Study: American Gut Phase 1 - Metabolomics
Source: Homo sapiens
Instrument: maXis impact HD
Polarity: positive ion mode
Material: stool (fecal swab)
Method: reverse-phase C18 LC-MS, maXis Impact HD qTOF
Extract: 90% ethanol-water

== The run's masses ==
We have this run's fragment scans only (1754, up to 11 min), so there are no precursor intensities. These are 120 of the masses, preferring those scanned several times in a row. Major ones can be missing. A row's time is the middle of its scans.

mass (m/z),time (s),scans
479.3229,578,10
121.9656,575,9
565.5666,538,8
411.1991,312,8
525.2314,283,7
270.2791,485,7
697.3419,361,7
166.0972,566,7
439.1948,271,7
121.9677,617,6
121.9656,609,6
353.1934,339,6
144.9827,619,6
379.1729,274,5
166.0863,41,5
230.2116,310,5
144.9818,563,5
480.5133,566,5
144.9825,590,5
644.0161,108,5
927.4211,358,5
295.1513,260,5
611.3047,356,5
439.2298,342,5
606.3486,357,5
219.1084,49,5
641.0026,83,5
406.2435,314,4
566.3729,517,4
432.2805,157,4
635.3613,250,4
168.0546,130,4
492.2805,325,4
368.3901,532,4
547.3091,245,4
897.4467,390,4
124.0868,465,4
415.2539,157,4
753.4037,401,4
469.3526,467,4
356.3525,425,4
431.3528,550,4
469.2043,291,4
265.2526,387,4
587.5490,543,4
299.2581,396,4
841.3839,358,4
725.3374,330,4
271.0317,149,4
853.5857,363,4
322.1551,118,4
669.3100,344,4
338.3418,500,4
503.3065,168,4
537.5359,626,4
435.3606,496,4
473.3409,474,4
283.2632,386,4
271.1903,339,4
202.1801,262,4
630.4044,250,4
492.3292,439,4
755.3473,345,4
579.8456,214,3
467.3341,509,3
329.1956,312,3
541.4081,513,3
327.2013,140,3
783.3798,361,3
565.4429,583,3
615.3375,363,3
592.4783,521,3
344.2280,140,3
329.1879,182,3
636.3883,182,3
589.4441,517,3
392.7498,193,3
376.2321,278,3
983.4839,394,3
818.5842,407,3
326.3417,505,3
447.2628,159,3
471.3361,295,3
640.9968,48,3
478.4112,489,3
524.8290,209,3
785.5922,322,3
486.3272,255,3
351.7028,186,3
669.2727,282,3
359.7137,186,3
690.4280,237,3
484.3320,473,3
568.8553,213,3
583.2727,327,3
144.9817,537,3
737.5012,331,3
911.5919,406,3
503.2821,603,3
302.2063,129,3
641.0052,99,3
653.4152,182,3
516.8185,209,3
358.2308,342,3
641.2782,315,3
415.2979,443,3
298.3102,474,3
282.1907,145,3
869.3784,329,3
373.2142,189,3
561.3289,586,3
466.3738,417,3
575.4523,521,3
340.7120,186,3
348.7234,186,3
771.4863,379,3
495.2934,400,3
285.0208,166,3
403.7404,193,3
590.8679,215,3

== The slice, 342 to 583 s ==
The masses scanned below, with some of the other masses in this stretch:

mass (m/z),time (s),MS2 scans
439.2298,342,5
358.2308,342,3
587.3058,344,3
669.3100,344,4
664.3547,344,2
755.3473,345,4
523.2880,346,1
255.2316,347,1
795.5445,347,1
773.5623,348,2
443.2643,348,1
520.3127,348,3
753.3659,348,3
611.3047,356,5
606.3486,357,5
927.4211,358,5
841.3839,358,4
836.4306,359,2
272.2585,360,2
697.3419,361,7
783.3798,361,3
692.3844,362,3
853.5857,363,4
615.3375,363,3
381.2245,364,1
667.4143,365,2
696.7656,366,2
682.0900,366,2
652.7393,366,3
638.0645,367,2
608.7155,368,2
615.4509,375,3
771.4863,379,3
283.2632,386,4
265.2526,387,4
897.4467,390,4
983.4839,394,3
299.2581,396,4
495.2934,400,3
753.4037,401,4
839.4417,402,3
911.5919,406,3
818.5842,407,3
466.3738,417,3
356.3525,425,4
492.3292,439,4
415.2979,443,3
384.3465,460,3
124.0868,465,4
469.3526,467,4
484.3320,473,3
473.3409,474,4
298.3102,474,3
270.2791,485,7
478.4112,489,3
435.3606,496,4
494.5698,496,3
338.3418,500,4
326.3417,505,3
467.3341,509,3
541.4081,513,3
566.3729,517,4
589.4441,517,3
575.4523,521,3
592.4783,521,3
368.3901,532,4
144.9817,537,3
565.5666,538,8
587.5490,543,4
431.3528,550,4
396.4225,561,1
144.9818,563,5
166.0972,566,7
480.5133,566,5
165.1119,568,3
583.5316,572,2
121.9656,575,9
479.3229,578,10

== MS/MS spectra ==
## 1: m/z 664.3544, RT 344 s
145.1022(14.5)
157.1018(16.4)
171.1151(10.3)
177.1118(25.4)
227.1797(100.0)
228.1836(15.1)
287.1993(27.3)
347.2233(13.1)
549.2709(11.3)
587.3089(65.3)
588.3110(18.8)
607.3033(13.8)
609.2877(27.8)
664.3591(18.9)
Ion formula probably C31H54NO14+. Another ion of the same compound would help confirm this.
Peak assignments: m/z 157.1018 C12H13+; m/z 227.1797 C17H23+; m/z 287.1993 C19H27O2+; m/z 347.2233 C24H29NO+•; m/z 549.2709 C29H41O10+; m/z 664.3591 C31H54NO14+ (precursor)

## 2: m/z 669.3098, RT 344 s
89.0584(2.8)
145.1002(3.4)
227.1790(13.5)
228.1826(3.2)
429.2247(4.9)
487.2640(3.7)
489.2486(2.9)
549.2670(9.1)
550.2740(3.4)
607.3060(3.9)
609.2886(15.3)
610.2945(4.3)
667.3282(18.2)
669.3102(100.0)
Ion formula probably C31H50NaO14+.
Peak assignments: m/z 145.1002 C11H13+; m/z 227.1790 C17H23+; m/z 429.2247 C23H34NaO6+; m/z 487.2640 C26H40NaO7+; m/z 607.3060 C30H48NaO11+; m/z 669.3102 C31H50NaO14+ (precursor)

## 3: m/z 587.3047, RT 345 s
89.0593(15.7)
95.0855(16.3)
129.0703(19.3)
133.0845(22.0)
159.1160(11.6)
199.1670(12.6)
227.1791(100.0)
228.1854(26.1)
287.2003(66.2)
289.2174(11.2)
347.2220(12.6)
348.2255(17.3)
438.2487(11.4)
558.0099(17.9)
Ion formula probably C29H47O12+. A better scan would help confirm this.
Peak assignments: m/z 89.0593 C4H9O2+; m/z 95.0855 C7H11+; m/z 129.0703 C10H9+; m/z 159.1160 C12H15+; m/z 227.1791 C17H23+; m/z 287.2003 C19H27O2+; m/z 289.2174 C19H29O2+; m/z 347.2220 C21H31O4+

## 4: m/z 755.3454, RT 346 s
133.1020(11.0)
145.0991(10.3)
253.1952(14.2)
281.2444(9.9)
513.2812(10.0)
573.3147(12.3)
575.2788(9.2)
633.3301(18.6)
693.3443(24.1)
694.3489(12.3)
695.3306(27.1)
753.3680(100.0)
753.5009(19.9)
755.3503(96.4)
Not annotated.

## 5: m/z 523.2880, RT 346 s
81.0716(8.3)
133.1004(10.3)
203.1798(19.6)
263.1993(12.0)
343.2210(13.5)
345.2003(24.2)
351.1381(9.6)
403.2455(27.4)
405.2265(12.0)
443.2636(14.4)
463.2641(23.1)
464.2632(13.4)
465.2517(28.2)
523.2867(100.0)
Ion formula probably C26H44NaO9+. A better scan would help confirm this.

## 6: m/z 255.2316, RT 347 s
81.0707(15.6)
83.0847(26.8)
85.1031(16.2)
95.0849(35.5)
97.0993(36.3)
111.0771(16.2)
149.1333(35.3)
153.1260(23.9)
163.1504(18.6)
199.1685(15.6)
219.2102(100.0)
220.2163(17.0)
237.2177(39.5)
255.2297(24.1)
Composition C16H31O2+; not identified further.

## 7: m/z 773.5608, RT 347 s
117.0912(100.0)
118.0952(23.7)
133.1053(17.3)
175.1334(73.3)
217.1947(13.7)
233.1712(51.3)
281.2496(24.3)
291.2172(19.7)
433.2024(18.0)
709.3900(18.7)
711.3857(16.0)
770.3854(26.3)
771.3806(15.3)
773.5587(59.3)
Ion formula probably C39H81O14+. A better scan would help confirm this.

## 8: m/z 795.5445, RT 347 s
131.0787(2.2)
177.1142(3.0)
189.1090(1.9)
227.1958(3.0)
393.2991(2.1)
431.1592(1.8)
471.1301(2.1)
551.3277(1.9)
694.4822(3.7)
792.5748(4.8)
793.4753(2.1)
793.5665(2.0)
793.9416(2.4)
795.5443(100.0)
Ion formula probably C39H80NaO14+. Another ion of the same compound would help confirm this.

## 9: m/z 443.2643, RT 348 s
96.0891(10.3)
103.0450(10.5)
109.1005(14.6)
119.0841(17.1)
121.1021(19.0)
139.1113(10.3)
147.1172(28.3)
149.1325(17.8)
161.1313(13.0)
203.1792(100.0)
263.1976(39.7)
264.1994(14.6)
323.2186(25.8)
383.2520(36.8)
Ion formula probably C23H39O8+.

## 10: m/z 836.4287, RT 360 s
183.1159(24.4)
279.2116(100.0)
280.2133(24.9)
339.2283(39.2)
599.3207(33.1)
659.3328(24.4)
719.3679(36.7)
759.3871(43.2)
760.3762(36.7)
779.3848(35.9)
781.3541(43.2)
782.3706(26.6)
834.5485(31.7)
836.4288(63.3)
Ion formula probably C39H66NO18+. A better scan would help confirm this.
Peak assignments: m/z 183.1159 C14H15+; m/z 279.2116 C21H27+; m/z 719.3679 C31H59O18+; m/z 759.3871 C33H61NO18+•; m/z 760.3762 C36H58NO16+; m/z 782.3706 C39H58O16+•; m/z 836.4288 C39H66NO18+ (precursor)

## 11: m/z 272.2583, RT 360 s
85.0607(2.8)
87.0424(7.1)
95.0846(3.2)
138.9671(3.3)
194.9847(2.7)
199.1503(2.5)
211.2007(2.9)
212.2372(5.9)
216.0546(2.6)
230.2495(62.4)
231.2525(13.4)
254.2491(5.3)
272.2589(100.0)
Composition C16H34NO2+; not identified further. A better scan would help confirm this.

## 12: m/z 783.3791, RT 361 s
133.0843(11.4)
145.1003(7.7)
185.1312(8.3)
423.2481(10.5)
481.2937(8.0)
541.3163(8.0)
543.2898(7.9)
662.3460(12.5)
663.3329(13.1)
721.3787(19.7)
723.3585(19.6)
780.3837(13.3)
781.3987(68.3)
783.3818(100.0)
Neutral losses: C2H4O2 to 723.3585. By mass alone: 145.1003 C11H13+.

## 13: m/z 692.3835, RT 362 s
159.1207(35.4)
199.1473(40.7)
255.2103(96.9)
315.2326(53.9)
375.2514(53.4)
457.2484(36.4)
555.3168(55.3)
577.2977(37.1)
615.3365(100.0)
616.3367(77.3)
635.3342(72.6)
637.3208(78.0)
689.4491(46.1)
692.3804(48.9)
Ion formula probably C33H58NO14+. A better scan would help confirm this.
Peak assignments: m/z 199.1473 C15H19+; m/z 255.2103 C19H27+; m/z 315.2326 C21H31O2+; m/z 375.2514 C23H35O4+; m/z 555.3168 C29H47O10+; m/z 577.2977 C31H45O10+; m/z 615.3365 C31H51O12+; m/z 692.3804 C33H58NO14+ (precursor)

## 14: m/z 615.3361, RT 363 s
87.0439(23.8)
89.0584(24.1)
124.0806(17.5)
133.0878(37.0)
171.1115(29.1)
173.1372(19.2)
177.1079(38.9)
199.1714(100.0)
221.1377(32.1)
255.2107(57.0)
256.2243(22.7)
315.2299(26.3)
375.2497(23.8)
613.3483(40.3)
By mass alone: 87.0439 C4H7O2+.

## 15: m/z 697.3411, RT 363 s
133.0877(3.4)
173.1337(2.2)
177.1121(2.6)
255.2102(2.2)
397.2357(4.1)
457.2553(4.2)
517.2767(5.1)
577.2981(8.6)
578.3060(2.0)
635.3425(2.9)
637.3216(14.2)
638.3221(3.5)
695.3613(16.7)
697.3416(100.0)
Ion formula probably C33H54NaO14+. A better scan would help confirm this.
Peak assignments: m/z 255.2102 C19H27+; m/z 397.2357 C23H34NaO4+; m/z 457.2553 C25H38NaO6+; m/z 517.2767 C27H42NaO8+; m/z 635.3425 C32H52NaO11+; m/z 697.3416 C33H54NaO14+ (precursor)

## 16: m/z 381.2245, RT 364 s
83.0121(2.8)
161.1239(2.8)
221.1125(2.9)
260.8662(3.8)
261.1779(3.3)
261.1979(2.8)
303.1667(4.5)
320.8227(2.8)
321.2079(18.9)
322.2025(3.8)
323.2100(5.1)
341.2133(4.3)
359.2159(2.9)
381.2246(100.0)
Ion formula probably C19H34NaO6+. A better scan would help confirm this.

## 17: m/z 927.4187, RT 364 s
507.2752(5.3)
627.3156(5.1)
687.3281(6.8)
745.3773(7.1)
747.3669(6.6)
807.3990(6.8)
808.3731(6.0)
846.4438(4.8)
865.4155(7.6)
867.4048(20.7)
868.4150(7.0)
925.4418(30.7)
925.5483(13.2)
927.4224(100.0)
Ion formula probably C43H68NaO20+. A better scan would help confirm this.

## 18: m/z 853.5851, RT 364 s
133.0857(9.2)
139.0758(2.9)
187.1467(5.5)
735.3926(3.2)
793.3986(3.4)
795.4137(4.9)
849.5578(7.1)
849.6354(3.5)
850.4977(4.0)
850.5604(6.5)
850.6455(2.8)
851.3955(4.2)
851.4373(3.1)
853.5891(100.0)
Ion formula probably C42H86NaO15+. Another ion of the same compound would help confirm this.

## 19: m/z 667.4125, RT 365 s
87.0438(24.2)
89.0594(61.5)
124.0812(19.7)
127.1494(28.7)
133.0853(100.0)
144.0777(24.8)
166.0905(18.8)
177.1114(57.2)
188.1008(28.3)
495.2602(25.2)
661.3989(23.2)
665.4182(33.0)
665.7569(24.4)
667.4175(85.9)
By mass alone: 89.0594 C4H9O2+, 87.0438 C4H7O2+.

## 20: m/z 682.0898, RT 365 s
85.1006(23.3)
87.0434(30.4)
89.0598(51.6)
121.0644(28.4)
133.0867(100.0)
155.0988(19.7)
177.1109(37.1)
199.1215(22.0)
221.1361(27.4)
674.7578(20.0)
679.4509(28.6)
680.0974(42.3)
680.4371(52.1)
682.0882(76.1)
By mass alone: 89.0598 C4H9O2+, 87.0434 C4H7O2+, 85.1006 C6H13+.

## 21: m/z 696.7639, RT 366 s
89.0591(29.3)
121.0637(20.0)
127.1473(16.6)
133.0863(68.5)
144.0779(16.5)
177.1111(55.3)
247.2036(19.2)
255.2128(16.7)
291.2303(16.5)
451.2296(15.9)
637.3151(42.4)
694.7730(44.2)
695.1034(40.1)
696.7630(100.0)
By mass alone: 127.1473 C9H19+, 89.0591 C4H9O2+.

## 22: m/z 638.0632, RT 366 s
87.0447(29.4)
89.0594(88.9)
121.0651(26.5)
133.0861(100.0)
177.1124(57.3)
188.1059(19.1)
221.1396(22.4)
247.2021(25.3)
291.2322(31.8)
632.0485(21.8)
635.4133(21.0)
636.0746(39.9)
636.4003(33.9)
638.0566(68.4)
By mass alone: 121.0651 C8H9O+, 89.0594 C4H9O2+, 87.0447 C4H7O2+.

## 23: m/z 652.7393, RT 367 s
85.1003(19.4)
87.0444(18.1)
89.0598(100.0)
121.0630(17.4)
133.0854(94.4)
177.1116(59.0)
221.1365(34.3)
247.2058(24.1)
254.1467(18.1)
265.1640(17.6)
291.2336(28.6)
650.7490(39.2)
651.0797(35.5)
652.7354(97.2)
By mass alone: 89.0598 C4H9O2+, 87.0444 C4H7O2+, 85.1003 C6H13+.

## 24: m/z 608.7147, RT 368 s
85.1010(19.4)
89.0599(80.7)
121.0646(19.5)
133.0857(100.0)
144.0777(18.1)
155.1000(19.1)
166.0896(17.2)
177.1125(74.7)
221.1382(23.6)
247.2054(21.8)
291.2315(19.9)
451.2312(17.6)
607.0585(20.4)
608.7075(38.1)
By mass alone: 89.0599 C4H9O2+, 85.1010 C6H13+.

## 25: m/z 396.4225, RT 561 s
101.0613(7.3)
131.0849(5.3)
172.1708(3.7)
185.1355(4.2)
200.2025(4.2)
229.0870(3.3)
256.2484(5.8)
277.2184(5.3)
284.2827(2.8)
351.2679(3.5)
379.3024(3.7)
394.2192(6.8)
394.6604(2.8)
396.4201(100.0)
Ion formula probably C26H54NO+. A better scan would help confirm this.

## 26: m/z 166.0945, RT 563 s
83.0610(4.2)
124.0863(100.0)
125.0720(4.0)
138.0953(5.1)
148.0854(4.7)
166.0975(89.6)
Likely formula C8H11N3O ([M+H]+, ion C8H12N3O+).
Peak assignments: m/z 83.0610 C4H7N2+; m/z 124.0863 C6H10N3+; m/z 166.0975 C8H12N3O+ (precursor)
Possible structures for C8H11N3O [M+H]+ (probability): 8% CC(=O)Nc1ccc(C)c(N)n1 (in silico); 4% CC(=O)Nc1cc(C)cc(N)n1 (in silico); 3% CC(=O)Nc1nc(N)ccc1C (in silico); 85% other

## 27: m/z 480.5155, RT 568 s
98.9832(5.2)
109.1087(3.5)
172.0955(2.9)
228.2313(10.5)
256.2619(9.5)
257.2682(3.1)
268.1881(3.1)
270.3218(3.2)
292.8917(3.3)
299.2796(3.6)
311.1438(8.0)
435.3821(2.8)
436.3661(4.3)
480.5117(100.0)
Ion formula probably C32H66NO+. A better scan would help confirm this.

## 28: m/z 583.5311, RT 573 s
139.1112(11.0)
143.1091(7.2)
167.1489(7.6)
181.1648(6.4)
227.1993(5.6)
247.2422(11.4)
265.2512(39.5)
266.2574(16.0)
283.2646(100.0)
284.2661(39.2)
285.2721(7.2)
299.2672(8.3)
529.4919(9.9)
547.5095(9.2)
Composition C36H71O5+; not identified further. A better scan would help confirm this.

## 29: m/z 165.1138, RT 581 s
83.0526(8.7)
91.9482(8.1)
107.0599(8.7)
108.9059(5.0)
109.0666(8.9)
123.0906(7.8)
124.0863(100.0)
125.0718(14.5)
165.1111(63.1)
Candidate ion formulas, none certain: C8H13N4+ 0.60. Assuming C8H13N4+: assigned ions: 124.0863 C6H10N3+, 123.0906 C7H11N2+, 107.0599 C6H7N2+.

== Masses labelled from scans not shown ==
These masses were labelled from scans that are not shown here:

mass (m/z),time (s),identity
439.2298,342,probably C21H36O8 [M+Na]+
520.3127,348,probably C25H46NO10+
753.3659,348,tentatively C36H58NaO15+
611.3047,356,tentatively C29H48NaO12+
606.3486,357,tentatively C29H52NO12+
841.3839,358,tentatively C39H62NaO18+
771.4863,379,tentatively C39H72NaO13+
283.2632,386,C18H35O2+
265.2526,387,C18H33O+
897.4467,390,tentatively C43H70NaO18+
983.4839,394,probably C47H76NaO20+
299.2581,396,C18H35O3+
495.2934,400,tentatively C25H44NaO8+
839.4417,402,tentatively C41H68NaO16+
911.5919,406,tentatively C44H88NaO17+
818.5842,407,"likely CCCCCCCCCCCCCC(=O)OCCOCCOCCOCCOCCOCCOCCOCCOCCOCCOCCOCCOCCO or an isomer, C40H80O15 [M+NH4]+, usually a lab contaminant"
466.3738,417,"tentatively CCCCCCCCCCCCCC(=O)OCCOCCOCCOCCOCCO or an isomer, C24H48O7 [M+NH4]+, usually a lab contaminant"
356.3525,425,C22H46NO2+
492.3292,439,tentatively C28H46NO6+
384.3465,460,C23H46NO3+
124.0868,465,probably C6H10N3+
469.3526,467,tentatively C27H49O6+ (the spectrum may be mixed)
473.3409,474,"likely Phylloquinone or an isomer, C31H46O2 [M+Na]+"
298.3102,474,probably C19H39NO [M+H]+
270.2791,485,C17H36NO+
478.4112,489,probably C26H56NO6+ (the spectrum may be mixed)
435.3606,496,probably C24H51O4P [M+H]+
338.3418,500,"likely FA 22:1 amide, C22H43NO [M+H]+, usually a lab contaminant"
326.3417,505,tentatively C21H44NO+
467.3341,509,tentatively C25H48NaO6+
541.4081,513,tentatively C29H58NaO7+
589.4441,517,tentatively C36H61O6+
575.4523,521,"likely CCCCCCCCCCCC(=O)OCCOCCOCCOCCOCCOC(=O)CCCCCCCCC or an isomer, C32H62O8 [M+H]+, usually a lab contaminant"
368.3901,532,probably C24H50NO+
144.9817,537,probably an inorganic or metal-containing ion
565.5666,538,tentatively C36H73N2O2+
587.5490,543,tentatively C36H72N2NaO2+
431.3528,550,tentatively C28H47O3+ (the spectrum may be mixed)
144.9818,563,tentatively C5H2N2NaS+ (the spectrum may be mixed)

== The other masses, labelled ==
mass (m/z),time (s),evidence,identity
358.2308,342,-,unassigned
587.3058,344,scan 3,tentatively C29H47O12+
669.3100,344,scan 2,tentatively C31H50NaO14+
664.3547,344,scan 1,tentatively C31H54NO14+
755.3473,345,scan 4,unassigned
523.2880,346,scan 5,tentatively C26H44NaO9+
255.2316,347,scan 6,probably C16H31O2+
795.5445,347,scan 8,tentatively C39H80NaO14+
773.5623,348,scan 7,tentatively C39H81O14+
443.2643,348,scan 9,tentatively C23H39O8+
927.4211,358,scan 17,tentatively C43H68NaO20+
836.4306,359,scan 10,tentatively C39H66NO18+
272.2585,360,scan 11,probably C16H34NO2+
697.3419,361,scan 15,tentatively C33H54NaO14+
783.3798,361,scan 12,unassigned
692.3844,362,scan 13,tentatively C33H58NO14+
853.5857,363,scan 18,tentatively C42H86NaO15+
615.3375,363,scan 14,unassigned
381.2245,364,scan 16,tentatively C19H34NaO6+
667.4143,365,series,"likely a PEG-type polymer or detergent, in a series with steps of C2H4O"
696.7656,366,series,"likely a PEG-type polymer or detergent, in a series with steps of C2H4O"
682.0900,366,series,"likely a PEG-type polymer or detergent, in a series with steps of C2H4O"
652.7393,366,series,"likely a PEG-type polymer or detergent, in a series with steps of C2H4O"
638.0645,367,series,"likely a PEG-type polymer or detergent, in a series with steps of C2H4O"
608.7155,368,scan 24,unassigned
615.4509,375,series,"likely a PEG-type polymer or detergent, in a series with steps of C2H4O"
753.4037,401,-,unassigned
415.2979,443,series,"likely a PEG-type polymer or detergent, in a series with steps of C2H4O"
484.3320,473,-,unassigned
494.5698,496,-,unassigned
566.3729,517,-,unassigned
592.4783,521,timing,"probably [M+NH4]+ of the molecule that gives 575.4523 (C32H62O8), usually a lab contaminant"
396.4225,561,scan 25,tentatively C26H54NO+
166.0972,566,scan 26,probably C8H11N3O [M+H]+
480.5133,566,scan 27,tentatively C32H66NO+
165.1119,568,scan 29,unassigned
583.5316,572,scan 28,probably C36H71O5+
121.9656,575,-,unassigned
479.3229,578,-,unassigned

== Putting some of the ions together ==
- At 521 s, 2 masses probably come from one molecule, likely CCCCCCCCCCCC(=O)OCCOCCOCCOCCOCCOC(=O)CCCCCCCCC or an isomer (C32H62O8), usually a lab contaminant: 575.4523 [M+H]+ and 592.4783 [M+NH4]+.